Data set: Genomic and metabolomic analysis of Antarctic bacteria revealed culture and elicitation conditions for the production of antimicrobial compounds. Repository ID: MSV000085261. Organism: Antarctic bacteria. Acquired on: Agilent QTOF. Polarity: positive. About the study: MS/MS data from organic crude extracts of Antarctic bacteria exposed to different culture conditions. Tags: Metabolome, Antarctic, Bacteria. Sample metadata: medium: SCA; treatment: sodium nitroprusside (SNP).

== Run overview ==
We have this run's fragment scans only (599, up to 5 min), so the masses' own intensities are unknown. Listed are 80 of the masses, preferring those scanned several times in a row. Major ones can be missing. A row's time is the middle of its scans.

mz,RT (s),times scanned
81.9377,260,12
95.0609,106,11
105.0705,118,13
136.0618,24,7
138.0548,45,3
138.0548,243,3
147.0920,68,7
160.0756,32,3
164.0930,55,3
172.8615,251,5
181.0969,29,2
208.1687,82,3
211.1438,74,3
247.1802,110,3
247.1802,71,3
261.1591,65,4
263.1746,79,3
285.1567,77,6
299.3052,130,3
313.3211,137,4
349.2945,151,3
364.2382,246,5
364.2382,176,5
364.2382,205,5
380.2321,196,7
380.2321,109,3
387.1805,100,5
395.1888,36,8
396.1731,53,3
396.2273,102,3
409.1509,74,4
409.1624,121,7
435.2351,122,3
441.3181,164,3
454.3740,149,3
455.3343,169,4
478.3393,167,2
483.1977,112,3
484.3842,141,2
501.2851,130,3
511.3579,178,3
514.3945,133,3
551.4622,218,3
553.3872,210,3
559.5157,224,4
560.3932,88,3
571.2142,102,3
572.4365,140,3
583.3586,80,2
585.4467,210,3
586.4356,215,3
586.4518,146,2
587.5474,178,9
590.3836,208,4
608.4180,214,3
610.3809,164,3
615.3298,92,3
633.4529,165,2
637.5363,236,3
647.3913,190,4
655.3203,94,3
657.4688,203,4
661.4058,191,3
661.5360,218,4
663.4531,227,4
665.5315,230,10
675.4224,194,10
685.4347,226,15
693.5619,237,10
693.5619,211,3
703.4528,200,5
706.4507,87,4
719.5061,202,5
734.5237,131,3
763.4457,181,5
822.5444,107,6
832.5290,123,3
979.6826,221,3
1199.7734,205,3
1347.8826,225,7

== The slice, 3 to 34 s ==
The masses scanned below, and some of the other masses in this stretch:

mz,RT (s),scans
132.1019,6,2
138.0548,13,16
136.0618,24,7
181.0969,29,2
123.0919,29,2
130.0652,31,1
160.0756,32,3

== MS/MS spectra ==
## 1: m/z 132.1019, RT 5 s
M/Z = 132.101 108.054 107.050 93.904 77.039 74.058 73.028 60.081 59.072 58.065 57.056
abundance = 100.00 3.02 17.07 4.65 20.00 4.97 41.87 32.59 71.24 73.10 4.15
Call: Likely formula C6H13NO2 ([M+H]+, ion C6H14NO2+). (p = 0.90).
Peaks:
  m/z 58.065 C3H8N+ loss of C3H6O2
  m/z 60.081 C3H10N+ loss of C3H4O2
  m/z 73.028 C3H5O2+ loss of C3H9N
  m/z 74.058 C3H8NO+ loss of C3H6O
  m/z 132.101 C6H14NO2+ precursor
Possible structures for C6H13NO2 [M+H]+ (probability):
  56% Beta-alanine betaine, C[N+](C)(C)CCC(=O)[O-]
  44% none of these

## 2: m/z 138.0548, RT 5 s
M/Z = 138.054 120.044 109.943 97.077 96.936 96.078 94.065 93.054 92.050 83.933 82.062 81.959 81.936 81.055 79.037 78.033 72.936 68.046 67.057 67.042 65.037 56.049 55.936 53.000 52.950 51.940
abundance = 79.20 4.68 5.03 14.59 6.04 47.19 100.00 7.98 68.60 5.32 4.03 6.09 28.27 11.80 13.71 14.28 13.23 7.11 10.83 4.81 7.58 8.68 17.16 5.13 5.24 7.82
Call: The ion is C7H8NO2+. (p = 1.00). Likely class: Pyridines and derivatives.
Peaks:
  m/z 56.049 C3H6N+ loss of C4H2O2
  m/z 65.037 C5H5+ loss of C2H3NO2
  m/z 78.033 C5H4N+ loss of C2H4O2
  m/z 92.050 C6H6N+ loss of CH2O2
  m/z 94.065 C6H8N+ loss of CO2
  m/z 120.044 C7H6NO+ loss of H2O
  m/z 138.054 C7H8NO2+ precursor

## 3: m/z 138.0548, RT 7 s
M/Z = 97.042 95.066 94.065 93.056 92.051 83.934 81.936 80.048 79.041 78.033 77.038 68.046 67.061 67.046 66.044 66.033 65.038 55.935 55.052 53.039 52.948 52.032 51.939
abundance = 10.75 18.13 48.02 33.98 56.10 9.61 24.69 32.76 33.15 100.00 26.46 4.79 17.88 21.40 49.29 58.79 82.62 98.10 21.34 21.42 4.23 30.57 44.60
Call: The ion is C7H8NO2+. (p = 1.00). Likely class: Pyridines and derivatives.
Peaks:
  m/z 53.039 C4H5+ loss of C3H3NO2
  m/z 65.038 C5H5+ loss of C2H3NO2
  m/z 66.033 C4H4N+ loss of C3H4O2
  m/z 77.038 C6H5+ loss of CH3NO2
  m/z 78.033 C5H4N+ loss of C2H4O2
  m/z 80.048 C5H6N+ loss of C2H2O2
  m/z 94.065 C6H8N+ loss of CO2

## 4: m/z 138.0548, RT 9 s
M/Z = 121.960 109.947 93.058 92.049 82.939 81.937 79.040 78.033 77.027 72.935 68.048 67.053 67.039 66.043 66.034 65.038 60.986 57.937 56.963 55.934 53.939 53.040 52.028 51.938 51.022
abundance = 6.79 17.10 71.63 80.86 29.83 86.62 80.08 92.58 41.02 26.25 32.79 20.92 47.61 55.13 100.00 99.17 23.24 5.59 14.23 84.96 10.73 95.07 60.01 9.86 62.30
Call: The ion is C7H8NO2+. (p = 1.00). Likely class: Pyridines and derivatives.
Peaks:
  m/z 51.022 C4H3+ loss of C3H5NO2
  m/z 53.040 C4H5+ loss of C3H3NO2
  m/z 65.038 C5H5+ loss of C2H3NO2
  m/z 66.034 C4H4N+ loss of C3H4O2
  m/z 67.053 C5H7+ loss of C2HNO2
  m/z 68.048 C4H6N+ loss of C3H2O2
  m/z 78.033 C5H4N+ loss of C2H4O2
  m/z 92.049 C6H6N+ loss of CH2O2

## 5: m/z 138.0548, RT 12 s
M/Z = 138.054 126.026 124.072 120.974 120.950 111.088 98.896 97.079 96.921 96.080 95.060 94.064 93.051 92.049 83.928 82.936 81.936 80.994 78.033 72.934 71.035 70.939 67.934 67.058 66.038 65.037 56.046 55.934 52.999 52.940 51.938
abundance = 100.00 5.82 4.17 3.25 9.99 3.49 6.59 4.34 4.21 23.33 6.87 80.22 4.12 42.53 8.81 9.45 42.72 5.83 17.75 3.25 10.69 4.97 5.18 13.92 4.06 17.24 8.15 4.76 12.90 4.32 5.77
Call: The ion is C7H8NO2+. (p = 1.00). Likely class: Pyridines and derivatives.
Peaks:
  m/z 65.037 C5H5+ loss of C2H3NO2
  m/z 78.033 C5H4N+ loss of C2H4O2
  m/z 92.049 C6H6N+ loss of CH2O2
  m/z 94.064 C6H8N+ loss of CO2
  m/z 138.054 C7H8NO2+ precursor

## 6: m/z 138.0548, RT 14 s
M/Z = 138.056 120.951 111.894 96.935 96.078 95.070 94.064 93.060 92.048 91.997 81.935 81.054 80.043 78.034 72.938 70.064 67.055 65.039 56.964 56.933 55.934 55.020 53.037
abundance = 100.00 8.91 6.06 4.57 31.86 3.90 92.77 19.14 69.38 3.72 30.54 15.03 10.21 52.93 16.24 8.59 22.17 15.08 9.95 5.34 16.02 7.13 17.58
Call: The ion is C7H8NO2+. (p = 1.00). Likely class: Pyridines and derivatives.
Peaks:
  m/z 53.037 C4H5+ loss of C3H3NO2
  m/z 65.039 C5H5+ loss of C2H3NO2
  m/z 67.055 C5H7+ loss of C2HNO2
  m/z 78.034 C5H4N+ loss of C2H4O2
  m/z 92.048 C6H6N+ loss of CH2O2
  m/z 94.064 C6H8N+ loss of CO2
  m/z 138.056 C7H8NO2+ precursor

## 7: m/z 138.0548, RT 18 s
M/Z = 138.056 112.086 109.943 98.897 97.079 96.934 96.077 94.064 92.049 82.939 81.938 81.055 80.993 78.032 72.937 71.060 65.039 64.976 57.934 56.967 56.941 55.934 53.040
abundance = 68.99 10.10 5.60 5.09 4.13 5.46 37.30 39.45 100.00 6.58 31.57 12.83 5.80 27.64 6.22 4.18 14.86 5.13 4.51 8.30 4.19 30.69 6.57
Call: The ion is C7H8NO2+. (p = 1.00). Likely class: Pyridines and derivatives.
Peaks:
  m/z 65.039 C5H5+ loss of C2H3NO2
  m/z 78.032 C5H4N+ loss of C2H4O2
  m/z 92.049 C6H6N+ loss of CH2O2
  m/z 94.064 C6H8N+ loss of CO2
  m/z 138.056 C7H8NO2+ precursor

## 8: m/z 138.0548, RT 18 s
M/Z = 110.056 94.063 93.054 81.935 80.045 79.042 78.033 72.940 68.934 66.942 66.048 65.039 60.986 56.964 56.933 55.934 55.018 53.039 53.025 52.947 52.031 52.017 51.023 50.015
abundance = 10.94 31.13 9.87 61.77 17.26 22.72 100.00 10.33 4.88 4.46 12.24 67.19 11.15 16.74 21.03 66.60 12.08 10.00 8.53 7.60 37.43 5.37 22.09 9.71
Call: The ion is C7H8NO2+. (p = 1.00). Likely class: Pyridines and derivatives.
Peaks:
  m/z 51.023 C4H3+ loss of C3H5NO2
  m/z 52.017 C3H2N+ loss of C4H6O2
  m/z 53.039 C4H5+ loss of C3H3NO2
  m/z 55.018 C3H3O+ loss of C4H5NO
  m/z 65.039 C5H5+ loss of C2H3NO2
  m/z 78.033 C5H4N+ loss of C2H4O2
  m/z 94.063 C6H8N+ loss of CO2

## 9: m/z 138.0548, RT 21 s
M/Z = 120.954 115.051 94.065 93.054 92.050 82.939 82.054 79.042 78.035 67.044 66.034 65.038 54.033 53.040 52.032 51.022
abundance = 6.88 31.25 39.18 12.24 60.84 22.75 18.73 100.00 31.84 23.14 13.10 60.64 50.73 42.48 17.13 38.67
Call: The ion is C7H8NO2+. (p = 1.00). Likely class: Pyridines and derivatives.
Peaks:
  m/z 51.022 C4H3+ loss of C3H5NO2
  m/z 54.033 C3H4N+ loss of C4H4O2
  m/z 65.038 C5H5+ loss of C2H3NO2
  m/z 66.034 C4H4N+ loss of C3H4O2
  m/z 78.035 C5H4N+ loss of C2H4O2
  m/z 92.050 C6H6N+ loss of CH2O2
  m/z 94.065 C6H8N+ loss of CO2

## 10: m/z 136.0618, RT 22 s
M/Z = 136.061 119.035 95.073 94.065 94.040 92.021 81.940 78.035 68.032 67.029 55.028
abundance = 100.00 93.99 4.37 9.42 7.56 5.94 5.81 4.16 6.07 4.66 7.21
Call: The ion is C5H6N5+. (p = 1.00).
Peaks:
  m/z 55.028 C2H3N2+ loss of C3H3N3
  m/z 67.029 C3H3N2+ loss of C2H3N3
  m/z 94.040 C4H4N3+ loss of CH2N2
  m/z 119.035 C5H3N4+ loss of NH3
  m/z 136.061 C5H6N5+ precursor

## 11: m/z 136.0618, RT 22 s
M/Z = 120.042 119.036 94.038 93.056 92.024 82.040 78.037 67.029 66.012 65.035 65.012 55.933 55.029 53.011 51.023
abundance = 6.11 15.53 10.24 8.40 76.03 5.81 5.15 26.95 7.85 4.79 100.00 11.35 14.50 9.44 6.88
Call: [M+H]+ of C5H5N5. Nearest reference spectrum Adenine, Nc1ncnc2[nH]cnc12; the fit is partial, so an isomer is as likely. Compound class: Imidazopyrimidines.
Peaks:
  m/z 55.029 C2H3N2+ loss of C3H3N3
  m/z 65.012 C3HN2+ loss of C2H5N3
  m/z 67.029 C3H3N2+ loss of C2H3N3
  m/z 82.040 C3H4N3+ loss of C2H2N2
  m/z 92.024 C4H2N3+ loss of CH4N2
  m/z 119.036 C5H3N4+ loss of NH3

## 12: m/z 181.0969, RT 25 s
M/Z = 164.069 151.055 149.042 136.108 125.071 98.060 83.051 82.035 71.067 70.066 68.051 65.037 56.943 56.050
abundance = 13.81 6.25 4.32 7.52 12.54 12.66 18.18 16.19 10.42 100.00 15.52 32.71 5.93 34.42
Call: Ion formula probably C9H13N2O2+. (p = 0.66).
Peaks:
  m/z 56.050 C3H6N+ loss of C6H7NO2
  m/z 65.037 C5H5+ loss of C4H8N2O2
  m/z 68.051 C4H6N+ loss of C5H7NO2
  m/z 70.066 C4H8N+ loss of C5H5NO2
  m/z 98.060 C5H8NO+ loss of C4H5NO
  m/z 125.071 C6H9N2O+ loss of C3H4O
  m/z 164.069 C9H10NO2+ loss of NH3

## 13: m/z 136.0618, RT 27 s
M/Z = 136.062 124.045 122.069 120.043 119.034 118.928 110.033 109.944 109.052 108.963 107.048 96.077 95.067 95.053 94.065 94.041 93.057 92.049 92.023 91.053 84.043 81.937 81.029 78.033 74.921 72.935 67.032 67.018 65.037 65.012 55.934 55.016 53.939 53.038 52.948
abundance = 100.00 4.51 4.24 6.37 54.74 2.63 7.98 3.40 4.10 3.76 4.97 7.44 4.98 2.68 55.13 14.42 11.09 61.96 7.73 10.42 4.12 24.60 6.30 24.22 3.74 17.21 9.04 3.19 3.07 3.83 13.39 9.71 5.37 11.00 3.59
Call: Ion formula probably C5H6N5+.

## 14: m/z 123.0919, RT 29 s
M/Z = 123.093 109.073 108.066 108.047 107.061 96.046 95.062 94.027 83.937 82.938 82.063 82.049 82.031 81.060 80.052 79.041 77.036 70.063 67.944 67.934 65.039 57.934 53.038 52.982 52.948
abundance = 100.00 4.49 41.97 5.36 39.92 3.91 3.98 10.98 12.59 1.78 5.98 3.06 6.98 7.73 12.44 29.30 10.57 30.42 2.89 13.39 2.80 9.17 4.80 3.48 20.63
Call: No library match. No confident formula. Small ions: 65.039 C5H5+.

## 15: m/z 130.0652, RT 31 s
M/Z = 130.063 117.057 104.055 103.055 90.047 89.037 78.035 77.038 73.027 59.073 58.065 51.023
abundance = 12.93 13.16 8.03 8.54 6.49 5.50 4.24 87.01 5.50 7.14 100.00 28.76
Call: The ion is C9H8N+. (p = 1.00).
Peaks:
  m/z 51.023 C4H3+ loss of C5H5N
  m/z 77.038 C6H5+ loss of C3H3N
  m/z 78.035 C5H4N+ loss of C4H4
  m/z 89.037 C7H5+ loss of C2H3N
  m/z 103.055 C8H7+ loss of HCN
  m/z 130.063 C9H8N+ precursor

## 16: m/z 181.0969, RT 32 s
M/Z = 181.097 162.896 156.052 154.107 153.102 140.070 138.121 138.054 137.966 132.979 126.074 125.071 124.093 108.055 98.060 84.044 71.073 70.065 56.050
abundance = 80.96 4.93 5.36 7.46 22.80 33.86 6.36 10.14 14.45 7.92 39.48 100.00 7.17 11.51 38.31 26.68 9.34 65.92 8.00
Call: The ion is C9H13N2O2+. (p = 1.00).
Peaks:
  m/z 56.050 C3H6N+ loss of C6H7NO2
  m/z 70.065 C4H8N+ loss of C5H5NO2
  m/z 84.044 C4H6NO+ loss of C5H7NO
  m/z 98.060 C5H8NO+ loss of C4H5NO
  m/z 125.071 C6H9N2O+ loss of C3H4O
  m/z 138.054 C7H8NO2+ loss of C2H5N
  m/z 140.070 C7H10NO2+ loss of C2H3N
  m/z 153.102 C8H13N2O+ loss of CO
  m/z 181.097 C9H13N2O2+ precursor

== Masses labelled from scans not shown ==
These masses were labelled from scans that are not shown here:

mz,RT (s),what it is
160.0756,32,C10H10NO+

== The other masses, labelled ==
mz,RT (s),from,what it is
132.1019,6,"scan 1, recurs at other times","probably C6H13NO2 [M+H]+ (perhaps background, or a peak's tail)"
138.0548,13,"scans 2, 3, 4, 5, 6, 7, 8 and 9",C7H8NO2+
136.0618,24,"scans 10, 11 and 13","tentatively Adenine or an isomer, C5H5N5 [M+H]+"
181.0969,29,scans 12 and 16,tentatively C9H13N2O2+
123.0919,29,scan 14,unknown
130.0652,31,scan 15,C9H8N+